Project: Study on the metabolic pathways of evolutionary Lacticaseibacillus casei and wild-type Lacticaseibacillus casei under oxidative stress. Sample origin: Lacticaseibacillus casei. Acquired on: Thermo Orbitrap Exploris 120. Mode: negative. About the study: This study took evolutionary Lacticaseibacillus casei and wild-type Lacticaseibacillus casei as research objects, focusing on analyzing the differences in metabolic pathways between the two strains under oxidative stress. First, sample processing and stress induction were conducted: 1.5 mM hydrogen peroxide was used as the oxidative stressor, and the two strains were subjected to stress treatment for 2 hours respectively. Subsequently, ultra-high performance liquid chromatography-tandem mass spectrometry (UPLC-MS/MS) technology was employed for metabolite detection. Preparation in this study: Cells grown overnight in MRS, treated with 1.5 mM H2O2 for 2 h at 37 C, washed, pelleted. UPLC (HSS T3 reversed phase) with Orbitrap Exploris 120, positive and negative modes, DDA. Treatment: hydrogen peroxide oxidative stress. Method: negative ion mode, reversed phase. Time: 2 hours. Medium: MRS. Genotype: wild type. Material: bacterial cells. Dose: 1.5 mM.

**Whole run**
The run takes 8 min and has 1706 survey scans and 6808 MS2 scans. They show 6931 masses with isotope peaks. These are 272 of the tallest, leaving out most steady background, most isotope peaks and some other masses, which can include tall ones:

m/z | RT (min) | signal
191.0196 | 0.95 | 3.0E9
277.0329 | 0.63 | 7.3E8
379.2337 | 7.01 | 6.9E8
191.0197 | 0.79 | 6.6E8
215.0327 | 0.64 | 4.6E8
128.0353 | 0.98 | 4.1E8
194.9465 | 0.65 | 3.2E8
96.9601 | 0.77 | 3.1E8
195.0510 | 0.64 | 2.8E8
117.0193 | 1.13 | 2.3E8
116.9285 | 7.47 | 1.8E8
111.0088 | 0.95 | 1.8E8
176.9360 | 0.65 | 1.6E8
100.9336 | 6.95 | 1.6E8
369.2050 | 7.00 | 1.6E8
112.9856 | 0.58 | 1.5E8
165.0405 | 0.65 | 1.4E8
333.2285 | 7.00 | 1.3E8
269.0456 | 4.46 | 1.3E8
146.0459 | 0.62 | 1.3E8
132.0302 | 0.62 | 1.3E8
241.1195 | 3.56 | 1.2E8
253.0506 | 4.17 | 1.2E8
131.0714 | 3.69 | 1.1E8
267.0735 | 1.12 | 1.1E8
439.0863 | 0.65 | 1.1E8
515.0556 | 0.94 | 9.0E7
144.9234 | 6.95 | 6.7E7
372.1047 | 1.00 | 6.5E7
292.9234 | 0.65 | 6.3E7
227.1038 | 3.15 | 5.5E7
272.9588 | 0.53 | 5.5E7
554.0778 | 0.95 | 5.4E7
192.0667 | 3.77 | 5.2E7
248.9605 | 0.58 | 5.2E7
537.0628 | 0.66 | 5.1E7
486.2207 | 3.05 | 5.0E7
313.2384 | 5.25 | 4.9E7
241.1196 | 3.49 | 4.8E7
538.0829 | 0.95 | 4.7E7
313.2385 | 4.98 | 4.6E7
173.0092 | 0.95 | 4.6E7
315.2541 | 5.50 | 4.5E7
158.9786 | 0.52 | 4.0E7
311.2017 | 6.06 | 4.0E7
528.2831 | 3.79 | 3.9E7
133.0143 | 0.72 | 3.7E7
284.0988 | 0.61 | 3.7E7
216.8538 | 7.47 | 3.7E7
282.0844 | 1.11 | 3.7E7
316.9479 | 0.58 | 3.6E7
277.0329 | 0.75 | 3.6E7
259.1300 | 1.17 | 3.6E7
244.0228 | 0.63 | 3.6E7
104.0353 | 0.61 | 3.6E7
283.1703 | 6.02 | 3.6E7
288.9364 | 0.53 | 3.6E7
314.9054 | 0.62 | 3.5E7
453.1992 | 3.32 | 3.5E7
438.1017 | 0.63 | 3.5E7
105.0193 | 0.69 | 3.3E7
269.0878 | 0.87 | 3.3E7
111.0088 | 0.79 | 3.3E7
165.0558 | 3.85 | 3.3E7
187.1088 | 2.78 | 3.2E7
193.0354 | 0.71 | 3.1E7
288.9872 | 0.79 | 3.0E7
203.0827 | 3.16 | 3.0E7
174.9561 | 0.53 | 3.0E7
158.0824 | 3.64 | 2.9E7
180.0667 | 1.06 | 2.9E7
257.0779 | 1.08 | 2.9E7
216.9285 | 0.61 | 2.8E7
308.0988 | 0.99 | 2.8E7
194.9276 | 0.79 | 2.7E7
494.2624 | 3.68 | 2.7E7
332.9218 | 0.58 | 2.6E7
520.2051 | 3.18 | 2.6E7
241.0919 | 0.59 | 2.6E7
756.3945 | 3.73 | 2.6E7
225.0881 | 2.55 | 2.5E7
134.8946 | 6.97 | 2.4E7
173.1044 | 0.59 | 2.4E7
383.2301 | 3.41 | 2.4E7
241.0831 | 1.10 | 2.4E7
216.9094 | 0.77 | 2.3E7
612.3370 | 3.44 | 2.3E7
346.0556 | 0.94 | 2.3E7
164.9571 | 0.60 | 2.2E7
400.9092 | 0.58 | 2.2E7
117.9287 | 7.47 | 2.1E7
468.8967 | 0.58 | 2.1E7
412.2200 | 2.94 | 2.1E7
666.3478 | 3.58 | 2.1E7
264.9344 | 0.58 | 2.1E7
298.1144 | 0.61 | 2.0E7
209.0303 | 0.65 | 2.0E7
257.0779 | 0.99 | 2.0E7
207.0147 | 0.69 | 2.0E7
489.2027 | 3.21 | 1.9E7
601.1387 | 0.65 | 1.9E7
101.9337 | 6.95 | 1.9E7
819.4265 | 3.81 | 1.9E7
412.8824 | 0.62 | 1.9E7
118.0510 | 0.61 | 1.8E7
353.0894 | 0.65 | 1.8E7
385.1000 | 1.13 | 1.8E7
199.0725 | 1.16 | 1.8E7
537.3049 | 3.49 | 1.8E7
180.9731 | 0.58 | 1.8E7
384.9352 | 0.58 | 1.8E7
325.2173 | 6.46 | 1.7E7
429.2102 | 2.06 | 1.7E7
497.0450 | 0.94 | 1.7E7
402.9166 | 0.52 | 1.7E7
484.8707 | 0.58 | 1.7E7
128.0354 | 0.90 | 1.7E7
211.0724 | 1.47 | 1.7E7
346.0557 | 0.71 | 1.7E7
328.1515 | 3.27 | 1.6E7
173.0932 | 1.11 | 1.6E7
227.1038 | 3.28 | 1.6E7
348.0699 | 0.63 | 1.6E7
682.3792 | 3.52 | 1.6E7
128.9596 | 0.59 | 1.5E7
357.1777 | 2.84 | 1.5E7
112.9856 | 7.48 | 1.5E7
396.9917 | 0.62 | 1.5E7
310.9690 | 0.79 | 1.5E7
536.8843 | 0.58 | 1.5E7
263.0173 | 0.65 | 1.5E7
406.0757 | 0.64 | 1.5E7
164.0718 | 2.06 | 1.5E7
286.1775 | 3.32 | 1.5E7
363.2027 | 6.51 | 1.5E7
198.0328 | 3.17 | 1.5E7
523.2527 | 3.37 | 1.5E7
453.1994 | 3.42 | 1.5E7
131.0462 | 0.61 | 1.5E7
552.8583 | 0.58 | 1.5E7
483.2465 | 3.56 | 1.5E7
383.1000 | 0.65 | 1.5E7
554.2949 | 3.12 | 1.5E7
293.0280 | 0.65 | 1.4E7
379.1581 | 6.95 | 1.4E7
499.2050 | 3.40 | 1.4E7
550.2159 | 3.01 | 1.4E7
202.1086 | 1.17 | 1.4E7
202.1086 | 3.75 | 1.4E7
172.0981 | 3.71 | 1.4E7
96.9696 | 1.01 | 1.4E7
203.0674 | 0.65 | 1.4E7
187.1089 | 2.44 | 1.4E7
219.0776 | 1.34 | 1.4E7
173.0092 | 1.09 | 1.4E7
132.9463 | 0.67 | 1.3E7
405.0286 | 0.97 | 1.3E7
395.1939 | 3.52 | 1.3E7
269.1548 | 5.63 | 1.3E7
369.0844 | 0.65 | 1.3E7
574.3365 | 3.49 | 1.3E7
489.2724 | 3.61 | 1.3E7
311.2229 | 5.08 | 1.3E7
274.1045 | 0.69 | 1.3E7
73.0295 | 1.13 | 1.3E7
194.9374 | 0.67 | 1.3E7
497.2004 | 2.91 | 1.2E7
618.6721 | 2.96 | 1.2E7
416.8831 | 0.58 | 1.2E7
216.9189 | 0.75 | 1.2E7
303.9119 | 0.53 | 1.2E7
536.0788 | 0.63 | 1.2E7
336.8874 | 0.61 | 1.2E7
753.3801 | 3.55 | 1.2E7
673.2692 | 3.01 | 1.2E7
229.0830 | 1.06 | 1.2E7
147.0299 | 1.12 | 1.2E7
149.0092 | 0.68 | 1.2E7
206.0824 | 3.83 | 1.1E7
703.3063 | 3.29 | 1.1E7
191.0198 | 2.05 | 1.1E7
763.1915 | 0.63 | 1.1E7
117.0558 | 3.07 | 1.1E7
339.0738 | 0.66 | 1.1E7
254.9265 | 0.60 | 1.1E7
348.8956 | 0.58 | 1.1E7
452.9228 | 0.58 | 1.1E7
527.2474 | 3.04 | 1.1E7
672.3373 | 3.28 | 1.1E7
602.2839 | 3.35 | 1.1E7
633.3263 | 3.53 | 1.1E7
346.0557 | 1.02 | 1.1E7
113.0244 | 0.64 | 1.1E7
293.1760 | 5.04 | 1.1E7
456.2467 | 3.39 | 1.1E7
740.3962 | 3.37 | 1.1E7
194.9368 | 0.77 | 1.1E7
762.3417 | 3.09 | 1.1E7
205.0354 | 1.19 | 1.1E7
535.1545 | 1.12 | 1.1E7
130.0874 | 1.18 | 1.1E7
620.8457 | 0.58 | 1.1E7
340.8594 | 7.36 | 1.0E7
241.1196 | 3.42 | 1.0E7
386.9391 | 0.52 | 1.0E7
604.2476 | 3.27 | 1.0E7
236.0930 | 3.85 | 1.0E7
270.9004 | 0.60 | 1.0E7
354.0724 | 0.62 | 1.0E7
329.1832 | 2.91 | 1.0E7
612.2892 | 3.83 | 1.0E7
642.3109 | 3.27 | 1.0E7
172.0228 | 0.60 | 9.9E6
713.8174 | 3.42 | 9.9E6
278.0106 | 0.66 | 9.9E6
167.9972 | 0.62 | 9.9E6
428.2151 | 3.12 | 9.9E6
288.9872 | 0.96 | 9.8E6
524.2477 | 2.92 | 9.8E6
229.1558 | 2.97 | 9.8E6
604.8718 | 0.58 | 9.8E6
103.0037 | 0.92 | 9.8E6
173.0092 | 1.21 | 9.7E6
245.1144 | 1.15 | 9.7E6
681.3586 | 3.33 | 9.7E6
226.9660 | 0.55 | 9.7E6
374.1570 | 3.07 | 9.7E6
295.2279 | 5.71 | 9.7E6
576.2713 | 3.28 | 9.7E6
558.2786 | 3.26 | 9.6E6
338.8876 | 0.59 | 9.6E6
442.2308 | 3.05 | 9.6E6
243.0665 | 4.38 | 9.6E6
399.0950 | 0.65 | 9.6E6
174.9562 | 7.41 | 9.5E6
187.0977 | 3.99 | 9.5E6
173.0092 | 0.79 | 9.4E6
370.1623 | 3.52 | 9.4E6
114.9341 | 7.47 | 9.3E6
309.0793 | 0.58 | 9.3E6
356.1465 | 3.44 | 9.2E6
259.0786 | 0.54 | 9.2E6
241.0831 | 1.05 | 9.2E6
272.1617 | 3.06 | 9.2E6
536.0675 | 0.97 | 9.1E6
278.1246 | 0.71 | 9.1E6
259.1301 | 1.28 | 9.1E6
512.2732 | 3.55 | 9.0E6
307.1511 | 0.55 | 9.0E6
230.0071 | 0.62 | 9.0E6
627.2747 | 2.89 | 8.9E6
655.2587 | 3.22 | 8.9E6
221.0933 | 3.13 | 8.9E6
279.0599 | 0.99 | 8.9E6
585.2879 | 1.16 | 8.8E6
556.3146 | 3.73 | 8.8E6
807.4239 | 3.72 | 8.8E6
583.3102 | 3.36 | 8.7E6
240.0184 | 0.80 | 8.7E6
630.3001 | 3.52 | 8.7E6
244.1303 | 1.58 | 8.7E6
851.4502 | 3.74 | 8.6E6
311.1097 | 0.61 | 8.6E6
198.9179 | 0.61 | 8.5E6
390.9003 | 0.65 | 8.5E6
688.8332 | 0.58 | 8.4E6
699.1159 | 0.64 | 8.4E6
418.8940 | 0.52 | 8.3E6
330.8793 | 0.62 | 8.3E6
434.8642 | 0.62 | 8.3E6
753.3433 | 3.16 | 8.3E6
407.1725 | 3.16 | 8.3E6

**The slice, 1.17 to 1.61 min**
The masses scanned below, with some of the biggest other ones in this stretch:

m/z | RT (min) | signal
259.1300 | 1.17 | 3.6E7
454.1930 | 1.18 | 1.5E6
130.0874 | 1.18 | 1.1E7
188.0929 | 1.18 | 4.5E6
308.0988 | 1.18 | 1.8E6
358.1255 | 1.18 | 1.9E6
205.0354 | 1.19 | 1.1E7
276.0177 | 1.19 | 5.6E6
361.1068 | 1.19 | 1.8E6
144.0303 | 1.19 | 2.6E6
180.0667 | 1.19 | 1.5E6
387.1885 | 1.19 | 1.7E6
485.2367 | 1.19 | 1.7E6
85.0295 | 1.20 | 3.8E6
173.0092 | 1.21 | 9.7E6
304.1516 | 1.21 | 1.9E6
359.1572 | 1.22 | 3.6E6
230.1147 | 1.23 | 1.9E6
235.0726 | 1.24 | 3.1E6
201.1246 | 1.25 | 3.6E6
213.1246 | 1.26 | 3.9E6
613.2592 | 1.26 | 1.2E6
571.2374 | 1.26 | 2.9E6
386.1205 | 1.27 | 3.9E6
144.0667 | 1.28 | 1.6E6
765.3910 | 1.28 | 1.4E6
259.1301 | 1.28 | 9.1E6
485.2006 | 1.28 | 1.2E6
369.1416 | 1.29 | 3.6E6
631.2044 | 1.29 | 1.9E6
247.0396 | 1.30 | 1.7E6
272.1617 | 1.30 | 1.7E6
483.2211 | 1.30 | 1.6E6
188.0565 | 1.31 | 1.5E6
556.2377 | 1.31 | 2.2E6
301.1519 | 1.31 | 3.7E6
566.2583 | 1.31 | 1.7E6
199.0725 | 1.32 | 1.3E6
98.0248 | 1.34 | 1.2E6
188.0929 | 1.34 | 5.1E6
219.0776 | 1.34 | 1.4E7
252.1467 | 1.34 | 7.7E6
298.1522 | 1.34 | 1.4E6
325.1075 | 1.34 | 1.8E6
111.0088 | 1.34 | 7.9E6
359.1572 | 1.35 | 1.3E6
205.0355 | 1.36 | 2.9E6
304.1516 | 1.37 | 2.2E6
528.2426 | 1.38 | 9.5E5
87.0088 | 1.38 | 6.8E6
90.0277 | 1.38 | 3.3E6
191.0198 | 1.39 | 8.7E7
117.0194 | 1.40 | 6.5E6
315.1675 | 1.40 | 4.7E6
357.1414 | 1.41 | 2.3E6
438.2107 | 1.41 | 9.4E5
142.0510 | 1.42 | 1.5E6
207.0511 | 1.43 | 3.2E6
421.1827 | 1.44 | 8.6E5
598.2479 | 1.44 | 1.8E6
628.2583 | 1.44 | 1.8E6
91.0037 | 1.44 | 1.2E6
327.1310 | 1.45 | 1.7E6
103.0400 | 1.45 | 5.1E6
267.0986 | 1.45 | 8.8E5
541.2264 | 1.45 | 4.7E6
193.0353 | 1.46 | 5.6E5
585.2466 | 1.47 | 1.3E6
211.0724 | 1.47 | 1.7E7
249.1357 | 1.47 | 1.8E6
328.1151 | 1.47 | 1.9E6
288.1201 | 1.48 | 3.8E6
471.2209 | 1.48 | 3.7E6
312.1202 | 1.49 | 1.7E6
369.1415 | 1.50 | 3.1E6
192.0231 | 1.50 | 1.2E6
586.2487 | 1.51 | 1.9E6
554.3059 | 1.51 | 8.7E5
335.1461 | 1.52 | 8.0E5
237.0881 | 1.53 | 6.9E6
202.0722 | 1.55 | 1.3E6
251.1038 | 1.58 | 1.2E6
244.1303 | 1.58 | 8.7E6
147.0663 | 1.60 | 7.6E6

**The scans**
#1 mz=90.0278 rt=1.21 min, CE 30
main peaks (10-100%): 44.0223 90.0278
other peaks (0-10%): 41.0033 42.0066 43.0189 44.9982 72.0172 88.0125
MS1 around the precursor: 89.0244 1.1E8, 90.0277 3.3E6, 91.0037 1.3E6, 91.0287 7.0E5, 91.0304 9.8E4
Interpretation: Composition C3H5O3-; not identified further. The selected precursor is its M+1 isotope peak. Estimated probability 0.98.

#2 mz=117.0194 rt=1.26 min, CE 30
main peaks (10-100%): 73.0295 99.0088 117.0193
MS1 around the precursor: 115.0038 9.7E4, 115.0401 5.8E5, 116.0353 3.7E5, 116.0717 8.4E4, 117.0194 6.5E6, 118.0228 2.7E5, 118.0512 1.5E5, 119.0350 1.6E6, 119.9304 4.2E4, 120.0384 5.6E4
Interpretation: Composition C4H5O4-; not identified further. Estimated probability 1.00.
Peaks:
73.0295 C3H5O2- (loss of CO2)
99.0088 C4H3O3- (loss of H2O)
117.0193 C4H5O4- precursor

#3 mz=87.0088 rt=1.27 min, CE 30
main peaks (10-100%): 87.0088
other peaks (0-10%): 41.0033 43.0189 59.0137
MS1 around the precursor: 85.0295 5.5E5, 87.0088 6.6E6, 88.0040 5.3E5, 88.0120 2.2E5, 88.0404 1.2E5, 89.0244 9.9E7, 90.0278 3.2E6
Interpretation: Composition C3H3O3-; not identified further. May be an in-source fragment. Estimated probability 1.00.
Peaks:
41.0033 C2HO- (loss of CH2O2)
43.0189 C2H3O- (loss of CO2)
59.0137 C2H3O2- (loss of CO)
87.0088 C3H3O3- precursor

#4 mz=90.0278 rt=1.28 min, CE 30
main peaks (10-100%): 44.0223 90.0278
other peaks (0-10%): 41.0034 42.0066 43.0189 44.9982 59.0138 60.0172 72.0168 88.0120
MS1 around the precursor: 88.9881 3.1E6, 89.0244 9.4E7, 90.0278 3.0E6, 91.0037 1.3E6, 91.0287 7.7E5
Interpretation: Composition C3H5O3-; not identified further. The selected precursor is its M+1 isotope peak. Estimated probability 0.98.

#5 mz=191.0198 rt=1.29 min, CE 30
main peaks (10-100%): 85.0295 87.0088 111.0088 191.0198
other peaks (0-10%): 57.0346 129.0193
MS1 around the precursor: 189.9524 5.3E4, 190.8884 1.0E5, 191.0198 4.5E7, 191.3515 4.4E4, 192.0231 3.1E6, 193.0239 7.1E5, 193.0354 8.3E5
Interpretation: Neutral formula C6H8O7 ([M-H]-); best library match Citric acid, SMILES C(=O)(O)C(O)(CC(=O)O)CC(=O)O.
Peaks:
57.0346 C3H5O-
85.0295 C4H5O2-
87.0088 C3H3O3-
111.0088 C5H3O3- (loss of CH4O4)
129.0193 C5H5O4- (loss of CH2O3)
191.0198 C6H7O7- precursor

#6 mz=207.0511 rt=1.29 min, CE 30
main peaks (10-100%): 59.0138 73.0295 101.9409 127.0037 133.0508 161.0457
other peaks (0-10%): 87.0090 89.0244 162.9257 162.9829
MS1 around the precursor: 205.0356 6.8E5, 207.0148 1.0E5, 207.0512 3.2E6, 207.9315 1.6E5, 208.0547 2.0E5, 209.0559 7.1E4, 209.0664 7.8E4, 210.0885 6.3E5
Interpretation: Composition C7H11O7-; not identified further. Estimated probability 1.00.
Peaks:
59.0138 C2H3O2-
73.0295 C3H5O2-
87.0090 C3H3O3-
89.0244 C3H5O3-
127.0037 C5H3O4-
133.0508 C5H9O4- (loss of C2H2O3)
161.0457 C6H9O5- (loss of CH2O2)

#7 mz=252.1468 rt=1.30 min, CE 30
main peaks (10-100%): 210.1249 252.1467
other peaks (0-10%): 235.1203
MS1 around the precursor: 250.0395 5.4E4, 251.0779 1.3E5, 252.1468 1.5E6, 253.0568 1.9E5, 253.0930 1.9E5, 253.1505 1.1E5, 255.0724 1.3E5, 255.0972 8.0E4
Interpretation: Composition C11H18N5O2-; not identified further. Estimated probability 1.00. Class: Carboxylic acids and derivatives.
Peaks:
210.1249 C10H16N3O2- (loss of CH2N2)
235.1203 C11H15N4O2- (loss of NH3)
252.1467 C11H18N5O2- precursor

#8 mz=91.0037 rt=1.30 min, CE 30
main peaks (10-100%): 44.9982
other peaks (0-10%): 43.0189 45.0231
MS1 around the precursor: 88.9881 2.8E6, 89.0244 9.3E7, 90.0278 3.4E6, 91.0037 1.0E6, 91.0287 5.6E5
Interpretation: Composition C2H3O4-; not identified further. This ion alone may not settle the call. Estimated probability 0.98.
Peaks:
44.9982 CHO2- (loss of CH2O2)

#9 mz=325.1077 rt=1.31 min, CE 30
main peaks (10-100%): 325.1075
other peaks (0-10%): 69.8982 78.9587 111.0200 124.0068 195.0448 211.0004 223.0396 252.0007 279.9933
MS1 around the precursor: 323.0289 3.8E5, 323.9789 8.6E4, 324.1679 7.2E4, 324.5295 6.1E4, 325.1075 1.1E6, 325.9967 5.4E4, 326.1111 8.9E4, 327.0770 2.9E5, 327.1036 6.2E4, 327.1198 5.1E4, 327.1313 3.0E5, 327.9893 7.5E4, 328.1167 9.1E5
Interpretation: Likely CC(C)(CO)C(O)C(=O)NCCC(=O)NCCS(=O)(=O)O (C11H22N2O7S, [M-H]-). Estimated probability 0.76.
Peaks:
111.0200 C4H3N2O2-
124.0068 C2H6NO3S- taurine
195.0448 C5H11N2O4S- (*NCCC(=O)NCCS(=O)(=O)O)
223.0396 C6H11N2O5S- (*C(=O)NCCC(=O)NCCS(=O)(=O)O)
325.1075 C11H21N2O7S- precursor
Structure candidates for C11H22N2O7S [M-H]-, most likely first:
CC(C)(CO)C(O)C(=O)NCCC(=O)NCCS(=O)(=O)O, p=76%
something else, p=24%

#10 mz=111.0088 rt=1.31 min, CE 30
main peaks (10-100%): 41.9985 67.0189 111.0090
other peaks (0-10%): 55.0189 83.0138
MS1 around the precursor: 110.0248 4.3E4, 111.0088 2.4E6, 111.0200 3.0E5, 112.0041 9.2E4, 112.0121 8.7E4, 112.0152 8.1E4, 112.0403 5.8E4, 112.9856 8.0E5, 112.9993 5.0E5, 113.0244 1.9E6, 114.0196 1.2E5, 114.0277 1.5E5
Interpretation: Ion C5H3O3-, likely [M-H]- of C5H4O3; structure open. Estimated probability 0.98.
Peaks:
55.0189 C3H3O- (loss of C2O2)
67.0189 C4H3O- (loss of CO2)
83.0138 C4H3O2- (loss of CO)
111.0090 C5H3O3- precursor
Structure candidates for C5H4O3 [M-H]-, most likely first:
5-hydroxyfuran-2-carbaldehyde, O=Cc1ccc(O)o1, p=12%
5-hydroxypyran-2-one, O=c1ccc(O)co1, p=4%
3-hydroxy-2H-pyran-2-one, O=c1occcc1O, p=4%
something else, p=80%

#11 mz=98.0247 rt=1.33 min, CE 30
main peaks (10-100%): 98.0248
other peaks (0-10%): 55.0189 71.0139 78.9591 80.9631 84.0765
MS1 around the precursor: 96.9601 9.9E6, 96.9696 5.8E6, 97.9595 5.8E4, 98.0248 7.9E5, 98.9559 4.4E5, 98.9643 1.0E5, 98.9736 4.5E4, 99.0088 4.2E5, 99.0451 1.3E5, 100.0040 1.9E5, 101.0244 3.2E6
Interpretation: Ion C4H4NO2-, likely [M-H]- of C4H5NO2; structure open. Estimated probability 0.99.
Peaks:
55.0189 C3H3O- (loss of HNCO)
71.0139 C3H3O2- (loss of HCN)
98.0248 C4H4NO2- precursor
Structure candidates for C4H5NO2 [M-H]-, most likely first:
Succinimide, O=C1CCC(=O)N1, p=39%
1-hydroxyiminobut-3-en-2-one, C=CC(=O)C=NO, p=5%
something else, p=56%

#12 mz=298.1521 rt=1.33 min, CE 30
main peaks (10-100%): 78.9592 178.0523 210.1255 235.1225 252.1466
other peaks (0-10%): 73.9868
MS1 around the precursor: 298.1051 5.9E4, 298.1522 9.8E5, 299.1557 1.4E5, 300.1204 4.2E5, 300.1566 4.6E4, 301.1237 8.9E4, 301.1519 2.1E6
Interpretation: Composition C12H20N5O4-; not identified further. Estimated probability 0.99.
Peaks:
210.1255 C10H16N3O2- (loss of C2H4N2O2)
252.1466 C11H18N5O2- (loss of CH2O2)

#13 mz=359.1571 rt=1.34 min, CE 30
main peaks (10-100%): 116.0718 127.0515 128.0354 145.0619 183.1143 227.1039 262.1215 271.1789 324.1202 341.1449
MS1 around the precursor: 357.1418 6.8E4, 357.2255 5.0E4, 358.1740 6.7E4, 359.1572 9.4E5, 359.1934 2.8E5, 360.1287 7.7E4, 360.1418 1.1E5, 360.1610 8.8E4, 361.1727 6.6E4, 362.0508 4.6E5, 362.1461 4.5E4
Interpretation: [M-H]- of C14H24N4O7; a weak lead is Asp-Gln-Val, CC(C)C(NC(=O)C(CCC(N)=O)NC(=O)C(N)CC(=O)O)C(=O)O or something close to it. Estimated probability 0.51.
Peaks:
116.0718 C5H10NO2-
127.0515 C5H7N2O2-
128.0354 C5H6NO3-
145.0619 C5H9N2O3-
183.1143 C9H15N2O2-
227.1039 C10H15N2O4-
324.1202 C14H18N3O6- (loss of H2O + NH3)
Structure candidates for C14H24N4O7 [M-H]-, most likely first:
Asp-Gln-Val, CC(C)C(NC(=O)C(CCC(N)=O)NC(=O)C(N)CC(=O)O)C(=O)O, p=14%
something else, p=86%

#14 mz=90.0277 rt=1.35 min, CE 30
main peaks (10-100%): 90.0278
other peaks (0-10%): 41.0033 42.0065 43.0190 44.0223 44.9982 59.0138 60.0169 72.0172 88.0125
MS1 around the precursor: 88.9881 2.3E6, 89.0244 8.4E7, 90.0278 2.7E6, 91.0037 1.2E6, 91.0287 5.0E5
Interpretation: Composition C3H5O3-; not identified further. The selected precursor is its M+1 isotope peak.

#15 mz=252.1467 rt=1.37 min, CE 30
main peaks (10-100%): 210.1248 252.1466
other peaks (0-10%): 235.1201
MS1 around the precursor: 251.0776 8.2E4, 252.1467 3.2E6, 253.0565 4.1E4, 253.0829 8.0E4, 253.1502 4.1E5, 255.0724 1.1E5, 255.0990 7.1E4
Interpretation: Composition C11H18N5O2-; not identified further. Estimated probability 1.00.
Peaks:
210.1248 C10H16N3O2- (loss of CH2N2)
235.1201 C11H15N4O2- (loss of NH3)
252.1466 C11H18N5O2- precursor

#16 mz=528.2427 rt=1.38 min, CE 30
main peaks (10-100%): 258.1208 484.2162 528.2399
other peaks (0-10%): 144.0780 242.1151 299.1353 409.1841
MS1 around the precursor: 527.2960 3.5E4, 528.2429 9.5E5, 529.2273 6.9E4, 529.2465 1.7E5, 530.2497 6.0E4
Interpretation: Ion C21H34N7O9-, likely [M-H]- of C21H35N7O9; structure open. Estimated probability 0.99.
Peaks:
144.0780 C5H10N3O2-
258.1208 C9H16N5O4-
409.1841 C17H25N6O6-
484.2162 C19H30N7O8- (loss of C2H4O)
528.2399 C21H34N7O9- precursor

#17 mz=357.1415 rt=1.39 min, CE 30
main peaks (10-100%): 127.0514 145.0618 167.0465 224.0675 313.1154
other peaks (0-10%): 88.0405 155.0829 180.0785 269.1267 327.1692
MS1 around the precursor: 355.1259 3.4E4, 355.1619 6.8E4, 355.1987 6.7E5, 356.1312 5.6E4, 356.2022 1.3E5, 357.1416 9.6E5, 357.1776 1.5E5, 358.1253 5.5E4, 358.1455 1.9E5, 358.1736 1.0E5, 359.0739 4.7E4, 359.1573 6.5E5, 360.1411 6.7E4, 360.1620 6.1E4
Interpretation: Ion C14H21N4O7-, likely [M-H]- of C14H22N4O7; structure open. Estimated probability 0.96.
Peaks:
88.0405 C3H6NO2-
127.0514 C5H7N2O2-
145.0618 C5H9N2O3-
155.0829 C7H11N2O2-
167.0465 C7H7N2O3-
180.0785 C8H10N3O2-
224.0675 C9H10N3O4-
313.1154 C12H17N4O6- (loss of C2H4O)
Structure candidates for C14H22N4O7 [M-H]-, most likely first:
CC(NC(=O)C(NC(=O)CNC(=O)C1CCC(=O)N1)C(C)O)C(=O)O (in silico), p=14%
CC(NC(=O)CNC(=O)C(NC(=O)C1CCC(=O)N1)C(C)O)C(=O)O (in silico), p=3%
something else, p=83%

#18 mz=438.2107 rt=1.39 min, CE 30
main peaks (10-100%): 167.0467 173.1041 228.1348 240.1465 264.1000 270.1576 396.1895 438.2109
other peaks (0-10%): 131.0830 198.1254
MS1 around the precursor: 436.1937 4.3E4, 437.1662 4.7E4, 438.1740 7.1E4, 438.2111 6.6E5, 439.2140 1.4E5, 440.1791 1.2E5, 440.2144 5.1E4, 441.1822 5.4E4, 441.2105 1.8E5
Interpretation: Ion C18H28N7O6-, likely [M-H]- of C18H29N7O6; structure open. Estimated probability 0.99.
Peaks:
131.0830 C5H11N2O2-
167.0467 C7H7N2O3-
173.1041 C6H13N4O2-
198.1254 C9H16N3O2-
228.1348 C10H18N3O3-
240.1465 C10H18N5O2-
270.1576 C11H20N5O3-
396.1895 C17H26N5O6- (loss of CH2N2)
438.2109 C18H28N7O6- precursor
Structure candidates for C18H29N7O6 [M-H]-, most likely first:
N=C(N)NCCCC(NC(=O)C1CCCN1C(=O)CNC(=O)C1CCC(=O)N1)C(=O)O (in silico), p=19%
something else, p=81%

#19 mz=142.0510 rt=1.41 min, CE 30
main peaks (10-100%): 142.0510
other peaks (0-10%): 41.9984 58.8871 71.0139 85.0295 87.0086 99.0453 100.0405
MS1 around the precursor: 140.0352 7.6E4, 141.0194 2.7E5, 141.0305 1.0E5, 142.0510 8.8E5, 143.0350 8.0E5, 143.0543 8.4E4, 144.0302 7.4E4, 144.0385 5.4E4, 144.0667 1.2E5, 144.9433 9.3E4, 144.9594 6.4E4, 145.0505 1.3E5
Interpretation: Composition C6H8NO3-; not identified further. Estimated probability 1.00.
Peaks:
41.9984 CNO-
71.0139 C3H3O2- (loss of C3H5NO)
85.0295 C4H5O2- (loss of C2H3NO)
87.0086 C3H3O3- (loss of C3H5N)
99.0453 C5H7O2- (loss of HNCO)
100.0405 C4H6NO2- (loss of C2H2O)
142.0510 C6H8NO3- precursor

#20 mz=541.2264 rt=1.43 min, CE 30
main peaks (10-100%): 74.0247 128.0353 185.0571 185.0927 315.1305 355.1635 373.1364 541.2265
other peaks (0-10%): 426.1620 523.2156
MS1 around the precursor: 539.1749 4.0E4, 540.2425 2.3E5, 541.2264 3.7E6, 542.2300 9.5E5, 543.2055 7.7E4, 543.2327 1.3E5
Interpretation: Composition C22H33N6O10-; not identified further. Estimated probability 0.99.
Peaks:
74.0247 C2H4NO2-
128.0353 C5H6NO3-
185.0571 C7H9N2O4-
185.0927 C8H13N2O3-
373.1364 C14H21N4O8-
426.1620 C17H24N5O8-
523.2156 C22H31N6O9- (loss of H2O)
541.2265 C22H33N6O10- precursor

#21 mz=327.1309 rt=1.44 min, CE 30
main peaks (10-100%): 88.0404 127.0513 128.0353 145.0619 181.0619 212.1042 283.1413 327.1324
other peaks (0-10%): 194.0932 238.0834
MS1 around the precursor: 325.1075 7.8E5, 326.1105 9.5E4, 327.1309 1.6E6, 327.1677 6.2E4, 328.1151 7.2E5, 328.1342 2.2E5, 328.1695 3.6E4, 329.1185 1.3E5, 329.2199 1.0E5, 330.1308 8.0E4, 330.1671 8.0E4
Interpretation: Ion C13H19N4O6-, likely [M-H]- of C13H20N4O6; structure open. Estimated probability 0.95.
Peaks:
88.0404 C3H6NO2-
127.0513 C5H7N2O2-
128.0353 C5H6NO3-
145.0619 C5H9N2O3-
181.0619 C8H9N2O3-
194.0932 C9H12N3O2-
212.1042 C9H14N3O3-
238.0834 C10H12N3O4- (loss of C3H7NO2)
283.1413 C12H19N4O4- (loss of CO2)
327.1324 C13H19N4O6- precursor

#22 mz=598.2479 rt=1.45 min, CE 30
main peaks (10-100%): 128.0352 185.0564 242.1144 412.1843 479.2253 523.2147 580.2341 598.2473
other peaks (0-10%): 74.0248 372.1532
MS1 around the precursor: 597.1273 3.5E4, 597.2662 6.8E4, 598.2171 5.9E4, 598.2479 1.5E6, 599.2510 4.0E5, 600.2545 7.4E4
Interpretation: Composition C24H36N7O11-; not identified further. Estimated probability 0.93.
Peaks:
74.0248 C2H4NO2-
128.0352 C5H6NO3-
185.0564 C7H9N2O4-
242.1144 C10H16N3O4-
372.1532 C14H22N5O7-
412.1843 C17H26N5O7-
523.2147 C22H31N6O9- (loss of C2H5NO2)
598.2473 C24H36N7O11- precursor

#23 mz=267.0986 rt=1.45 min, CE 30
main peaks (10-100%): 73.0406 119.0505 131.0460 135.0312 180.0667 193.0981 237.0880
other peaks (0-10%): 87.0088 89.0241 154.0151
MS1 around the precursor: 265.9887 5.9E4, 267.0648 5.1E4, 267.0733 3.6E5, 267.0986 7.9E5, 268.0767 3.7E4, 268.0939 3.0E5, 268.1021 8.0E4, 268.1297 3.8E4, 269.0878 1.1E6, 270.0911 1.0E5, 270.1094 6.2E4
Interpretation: Composition C12H15N2O5-; not identified further. May be an in-source fragment. Estimated probability 1.00.
Peaks:
73.0406 C2H5N2O-
87.0088 C3H3O3-
89.0241 C3H5O3-
119.0505 C8H7O-
131.0460 C4H7N2O3-
154.0151 C6H4NO4-
180.0667 C9H10NO3- (loss of C3H5NO2)
193.0981 C10H13N2O2- (loss of C2H2O3)
237.0880 C11H13N2O4- (loss of CH2O)

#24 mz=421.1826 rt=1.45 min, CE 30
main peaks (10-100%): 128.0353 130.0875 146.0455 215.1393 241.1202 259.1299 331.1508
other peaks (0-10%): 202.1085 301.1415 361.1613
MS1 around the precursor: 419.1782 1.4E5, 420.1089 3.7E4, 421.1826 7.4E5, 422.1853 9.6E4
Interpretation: Ion C17H29N2O10-, likely [M-H]- of C17H30N2O10; structure open. Estimated probability 0.98.
Peaks:
128.0353 C5H6NO3-
130.0875 C6H12NO2-
146.0455 C5H8NO4-
202.1085 C9H16NO4-
215.1393 C10H19N2O3-
241.1202 C11H17N2O4-
259.1299 C11H19N2O5-
301.1415 C13H21N2O6-
331.1508 C14H23N2O7- (loss of C3H6O3)
361.1613 C15H25N2O8- (loss of C2H4O2)
Structure candidates for C17H30N2O10 [M-H]-, most likely first:
N-Fructosyl isoleucylglutamate, CCC(C)C(NCC1(O)OCC(O)C(O)C1O)C(=O)NC(CCC(=O)O)C(=O)O, p=9%
CC(C)CC(NCC(=O)C(O)C(O)C(O)CO)C(=O)NC(CCC(=O)O)C(=O)O (in silico), p=6%
CCC(C)C(NCC(=O)C(O)C(O)C(O)CO)C(=O)NC(CCC(=O)O)C(=O)O (in silico), p=4%
CCC(C)C(NC1(CO)OCC(O)C(O)C1O)C(=O)NC(CCC(=O)O)C(=O)O, p=4%
something else, p=77%

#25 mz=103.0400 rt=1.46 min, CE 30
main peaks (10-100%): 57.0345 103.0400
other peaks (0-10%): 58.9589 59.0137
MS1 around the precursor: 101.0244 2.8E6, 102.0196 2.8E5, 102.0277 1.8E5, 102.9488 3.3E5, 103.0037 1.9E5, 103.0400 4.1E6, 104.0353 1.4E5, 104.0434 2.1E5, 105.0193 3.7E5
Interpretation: Composition C4H7O3-; not identified further. Estimated probability 1.00.
Peaks:
57.0345 C3H5O- (loss of CH2O2)
59.0137 C2H3O2- (loss of C2H4O)
103.0400 C4H7O3- precursor

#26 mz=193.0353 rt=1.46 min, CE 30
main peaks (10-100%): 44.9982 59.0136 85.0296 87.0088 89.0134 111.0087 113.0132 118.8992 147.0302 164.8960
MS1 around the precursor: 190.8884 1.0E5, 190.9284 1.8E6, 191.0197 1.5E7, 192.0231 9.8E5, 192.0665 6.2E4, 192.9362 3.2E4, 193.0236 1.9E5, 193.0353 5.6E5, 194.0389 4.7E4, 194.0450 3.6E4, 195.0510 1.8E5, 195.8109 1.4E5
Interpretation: Composition C6H9O7-; not identified further. Estimated probability 1.00.
Peaks:
44.9982 CHO2-
59.0136 C2H3O2-
85.0296 C4H5O2-
87.0088 C3H3O3-
111.0087 C5H3O3-
147.0302 C5H7O5- (loss of CH2O2)

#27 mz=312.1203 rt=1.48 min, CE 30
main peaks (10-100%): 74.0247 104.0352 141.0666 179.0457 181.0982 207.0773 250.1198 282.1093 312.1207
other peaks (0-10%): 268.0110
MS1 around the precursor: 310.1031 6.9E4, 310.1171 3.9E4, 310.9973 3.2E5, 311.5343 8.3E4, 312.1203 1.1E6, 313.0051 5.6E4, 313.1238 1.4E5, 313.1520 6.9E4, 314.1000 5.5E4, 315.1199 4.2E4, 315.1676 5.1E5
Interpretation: Ion C13H18N3O6-, likely [M-H]- of C13H19N3O6; structure open. Estimated probability 0.99.
Peaks:
74.0247 C2H4NO2-
104.0352 C3H6NO3-
141.0666 C6H9N2O2-
179.0457 C8H7N2O3-
181.0982 C9H13N2O2-
207.0773 C10H11N2O3-
250.1198 C12H16N3O3- (loss of CH2O3)
282.1093 C12H16N3O5- (loss of CH2O)
312.1207 C13H18N3O6- precursor
Structure candidates for C13H19N3O6 [M-H]-, most likely first:
O=C1CCC(C(=O)N2CCCC2C(=O)NC(CO)C(=O)O)N1 (in silico), p=14%
O=C(CCC1NC(=O)C2CCCN2C1=O)NC(CO)C(=O)O (in silico), p=6%
something else, p=80%

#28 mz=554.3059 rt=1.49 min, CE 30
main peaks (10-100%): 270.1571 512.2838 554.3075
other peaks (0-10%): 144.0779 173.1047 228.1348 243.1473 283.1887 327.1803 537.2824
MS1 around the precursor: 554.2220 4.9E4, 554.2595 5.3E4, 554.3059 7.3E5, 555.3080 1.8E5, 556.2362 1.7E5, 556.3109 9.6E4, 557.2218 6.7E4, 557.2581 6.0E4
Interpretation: Ion C23H40N9O7-, likely [M-H]- of C23H41N9O7; structure open. Estimated probability 0.99.
Peaks:
144.0779 C5H10N3O2-
173.1047 C6H13N4O2-
228.1348 C10H18N3O3-
270.1571 C11H20N5O3-
283.1887 C12H23N6O2-
327.1803 C15H25N3O5-•
512.2838 C22H38N7O7- (loss of CH2N2)
554.3075 C23H40N9O7- precursor

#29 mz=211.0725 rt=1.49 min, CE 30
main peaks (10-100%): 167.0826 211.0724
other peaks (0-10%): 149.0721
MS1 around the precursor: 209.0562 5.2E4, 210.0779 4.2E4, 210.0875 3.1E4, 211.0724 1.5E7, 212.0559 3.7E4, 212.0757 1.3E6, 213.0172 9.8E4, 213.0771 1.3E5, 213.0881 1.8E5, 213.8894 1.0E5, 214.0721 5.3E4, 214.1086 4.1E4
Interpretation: Ion C9H11N2O4-, likely [M-H]- of C9H12N2O4; structure open. Estimated probability 0.99.
Peaks:
149.0721 C8H9N2O- (loss of CH2O3)
167.0826 C8H11N2O2- (loss of CO2)
211.0724 C9H11N2O4- precursor

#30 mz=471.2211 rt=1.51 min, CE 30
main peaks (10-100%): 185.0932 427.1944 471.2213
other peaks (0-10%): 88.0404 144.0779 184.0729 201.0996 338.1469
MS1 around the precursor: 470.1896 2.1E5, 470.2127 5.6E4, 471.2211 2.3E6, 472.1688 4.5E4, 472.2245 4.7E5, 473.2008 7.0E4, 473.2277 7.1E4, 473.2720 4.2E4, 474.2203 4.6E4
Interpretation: Ion C19H31N6O8-, likely [M-H]- of C19H32N6O8; structure open. Estimated probability 0.99. Class: Polypeptides.
Peaks:
88.0404 C3H6NO2-
144.0779 C5H10N3O2-
184.0729 C7H10N3O3-
185.0932 C8H13N2O3-
201.0996 C7H13N4O3-
338.1469 C14H20N5O5-
427.1944 C17H27N6O7- (loss of C2H4O)
471.2213 C19H31N6O8- precursor

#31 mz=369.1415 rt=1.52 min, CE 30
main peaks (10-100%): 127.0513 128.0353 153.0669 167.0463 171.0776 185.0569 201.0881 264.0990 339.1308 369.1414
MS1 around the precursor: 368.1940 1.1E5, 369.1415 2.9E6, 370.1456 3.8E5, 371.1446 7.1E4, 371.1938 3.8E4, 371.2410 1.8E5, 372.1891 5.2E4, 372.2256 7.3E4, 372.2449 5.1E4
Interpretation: Ion C15H21N4O7-, likely [M-H]- of C15H22N4O7; structure open. Estimated probability 1.00. Class: Polypeptides.
Peaks:
127.0513 C5H7N2O2-
128.0353 C5H6NO3-
153.0669 C7H9N2O2-
167.0463 C7H7N2O3-
171.0776 C7H11N2O3-
185.0569 C7H9N2O4-
201.0881 C8H13N2O4-
264.0990 C12H14N3O4-
339.1308 C14H19N4O6- (loss of CH2O)
369.1414 C15H21N4O7- precursor
Structure candidates for C15H22N4O7 [M-H]-, most likely first:
O=C1CCC(C(=O)NCC(=O)N2CCCC2C(=O)NC(CO)C(=O)O)N1 (in silico), p=22%
something else, p=78%

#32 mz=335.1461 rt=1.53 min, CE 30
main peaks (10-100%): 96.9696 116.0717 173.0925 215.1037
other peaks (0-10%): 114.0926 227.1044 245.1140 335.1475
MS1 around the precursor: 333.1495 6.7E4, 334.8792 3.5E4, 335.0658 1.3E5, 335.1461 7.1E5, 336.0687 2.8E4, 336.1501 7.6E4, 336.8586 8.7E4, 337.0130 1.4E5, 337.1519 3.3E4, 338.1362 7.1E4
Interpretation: Ion C13H23N2O8-, likely [M-H]- of C13H24N2O8; structure open. Estimated probability 0.99. Class: Carboxylic acids and derivatives.
Peaks:
114.0926 C6H12NO-
116.0717 C5H10NO2-
173.0925 C7H13N2O3-
215.1037 C9H15N2O4-
227.1044 C10H15N2O4-
245.1140 C10H17N2O5- (loss of C3H6O3)
335.1475 C13H23N2O8- precursor
Structure candidates for C13H24N2O8 [M-H]-, most likely first:
CC(C)C(NC(=O)CNC(C=O)C(O)C(O)C(O)CO)C(=O)O (in silico), p=9%
CC(C)C(NC(=O)CNC1OC(CO)C(O)C(O)C1O)C(=O)O (in silico), p=3%
something else, p=88%

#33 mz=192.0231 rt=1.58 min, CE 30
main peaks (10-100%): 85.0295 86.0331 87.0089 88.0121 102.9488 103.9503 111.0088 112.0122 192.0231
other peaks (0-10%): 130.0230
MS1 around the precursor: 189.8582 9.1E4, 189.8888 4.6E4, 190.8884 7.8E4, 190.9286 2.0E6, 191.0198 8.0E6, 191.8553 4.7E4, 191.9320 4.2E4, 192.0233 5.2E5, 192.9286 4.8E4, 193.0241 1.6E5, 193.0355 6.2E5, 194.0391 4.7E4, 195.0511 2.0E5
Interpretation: Composition C6H7O7-; not identified further. The selected precursor is its M+1 isotope peak.

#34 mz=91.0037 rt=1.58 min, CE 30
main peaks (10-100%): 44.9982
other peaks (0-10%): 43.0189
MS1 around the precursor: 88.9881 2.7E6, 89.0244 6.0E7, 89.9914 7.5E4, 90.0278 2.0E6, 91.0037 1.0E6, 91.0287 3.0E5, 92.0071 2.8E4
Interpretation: Composition C2H3O4-; not identified further. A better scan would help confirm this. Estimated probability 0.93.
Peaks:
44.9982 CHO2- (loss of CH2O2)

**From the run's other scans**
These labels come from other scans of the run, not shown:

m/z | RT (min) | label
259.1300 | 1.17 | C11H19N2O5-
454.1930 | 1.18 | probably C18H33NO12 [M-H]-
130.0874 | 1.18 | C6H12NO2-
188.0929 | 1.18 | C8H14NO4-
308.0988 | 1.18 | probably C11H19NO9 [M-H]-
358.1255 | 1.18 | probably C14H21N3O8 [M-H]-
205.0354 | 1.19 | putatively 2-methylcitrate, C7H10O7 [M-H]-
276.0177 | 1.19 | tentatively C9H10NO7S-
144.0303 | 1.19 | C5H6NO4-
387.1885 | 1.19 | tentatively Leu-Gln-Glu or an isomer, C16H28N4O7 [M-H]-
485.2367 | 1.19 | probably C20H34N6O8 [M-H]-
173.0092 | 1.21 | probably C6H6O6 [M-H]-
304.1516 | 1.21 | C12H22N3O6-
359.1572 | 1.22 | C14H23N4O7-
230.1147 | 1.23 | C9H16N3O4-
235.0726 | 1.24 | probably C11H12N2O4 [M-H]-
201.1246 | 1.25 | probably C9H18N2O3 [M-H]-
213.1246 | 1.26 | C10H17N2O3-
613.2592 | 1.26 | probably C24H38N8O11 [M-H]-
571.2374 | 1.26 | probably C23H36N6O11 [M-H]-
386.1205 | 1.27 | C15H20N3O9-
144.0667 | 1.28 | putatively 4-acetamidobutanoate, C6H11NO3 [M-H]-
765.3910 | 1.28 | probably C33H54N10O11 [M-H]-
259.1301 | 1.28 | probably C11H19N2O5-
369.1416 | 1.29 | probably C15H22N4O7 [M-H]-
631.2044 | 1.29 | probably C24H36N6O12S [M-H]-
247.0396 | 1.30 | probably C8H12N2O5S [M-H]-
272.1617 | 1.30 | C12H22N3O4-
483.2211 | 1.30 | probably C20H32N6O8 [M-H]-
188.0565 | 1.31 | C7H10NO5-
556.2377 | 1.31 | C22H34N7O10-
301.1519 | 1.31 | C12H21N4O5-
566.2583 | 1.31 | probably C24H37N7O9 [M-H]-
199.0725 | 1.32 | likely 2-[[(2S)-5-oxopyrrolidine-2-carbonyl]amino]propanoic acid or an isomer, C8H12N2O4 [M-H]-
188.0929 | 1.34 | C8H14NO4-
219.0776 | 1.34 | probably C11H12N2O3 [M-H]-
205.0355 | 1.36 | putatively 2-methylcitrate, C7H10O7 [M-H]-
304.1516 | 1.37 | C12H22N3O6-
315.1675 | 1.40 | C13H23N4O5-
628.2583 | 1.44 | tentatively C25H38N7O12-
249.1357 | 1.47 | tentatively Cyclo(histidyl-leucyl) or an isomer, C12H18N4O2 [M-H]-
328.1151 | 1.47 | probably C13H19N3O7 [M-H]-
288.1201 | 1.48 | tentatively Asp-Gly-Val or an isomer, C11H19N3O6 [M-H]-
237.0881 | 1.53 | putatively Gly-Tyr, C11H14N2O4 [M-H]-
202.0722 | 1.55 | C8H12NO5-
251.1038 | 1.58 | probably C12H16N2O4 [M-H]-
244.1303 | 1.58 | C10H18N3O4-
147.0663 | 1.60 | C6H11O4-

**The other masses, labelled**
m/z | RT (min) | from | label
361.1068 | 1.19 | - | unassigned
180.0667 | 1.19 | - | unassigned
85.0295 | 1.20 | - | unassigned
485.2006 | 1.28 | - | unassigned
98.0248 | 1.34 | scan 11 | probably C4H5NO2 [M-H]-
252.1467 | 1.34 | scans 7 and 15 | C11H18N5O2-
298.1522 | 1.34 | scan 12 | C12H20N5O4-
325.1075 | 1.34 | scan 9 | likely CC(C)(CO)C(O)C(=O)NCCC(=O)NCCS(=O)(=O)O, C11H22N2O7S [M-H]-
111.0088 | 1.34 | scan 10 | probably C5H4O3 [M-H]-
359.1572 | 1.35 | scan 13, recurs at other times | tentatively Asp-Gln-Val or an isomer, C14H24N4O7 [M-H]- (perhaps background, or a peak's tail)
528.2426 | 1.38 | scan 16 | probably C21H35N7O9 [M-H]-
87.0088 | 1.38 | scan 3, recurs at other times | C3H3O3- (perhaps background, or a peak's tail)
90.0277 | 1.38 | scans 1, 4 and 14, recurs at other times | perhaps an isotope peak of C3H5O3- (perhaps background, or a peak's tail)
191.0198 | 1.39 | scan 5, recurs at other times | putatively Citric acid, C6H8O7 [M-H]- (perhaps background, or a peak's tail)
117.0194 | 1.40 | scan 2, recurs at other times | C4H5O4- (perhaps background, or a peak's tail)
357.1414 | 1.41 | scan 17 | probably C14H22N4O7 [M-H]-
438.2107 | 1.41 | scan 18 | probably C18H29N7O6 [M-H]-
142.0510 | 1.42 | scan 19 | C6H8NO3-
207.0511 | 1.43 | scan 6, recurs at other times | C7H11O7- (perhaps background, or a peak's tail)
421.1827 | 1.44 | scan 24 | probably C17H30N2O10 [M-H]-
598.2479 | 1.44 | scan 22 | C24H36N7O11-
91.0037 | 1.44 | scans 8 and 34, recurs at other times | probably C2H3O4- (perhaps background, or a peak's tail)
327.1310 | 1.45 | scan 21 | probably C13H20N4O6 [M-H]-
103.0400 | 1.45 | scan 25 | C4H7O3-
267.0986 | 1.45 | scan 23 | C12H15N2O5-
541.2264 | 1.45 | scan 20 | C22H33N6O10-
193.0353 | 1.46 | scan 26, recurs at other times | C6H9O7- (perhaps background, or a peak's tail)
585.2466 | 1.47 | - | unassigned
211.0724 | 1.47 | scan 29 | probably C9H12N2O4 [M-H]-
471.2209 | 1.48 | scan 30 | probably C19H32N6O8 [M-H]-
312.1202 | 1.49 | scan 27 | probably C13H19N3O6 [M-H]-
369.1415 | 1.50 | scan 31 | probably C15H22N4O7 [M-H]-
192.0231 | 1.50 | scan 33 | perhaps an isotope peak of C6H7O7-
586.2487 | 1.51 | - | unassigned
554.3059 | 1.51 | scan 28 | probably C23H41N9O7 [M-H]-
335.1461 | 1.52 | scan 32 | probably C13H24N2O8 [M-H]-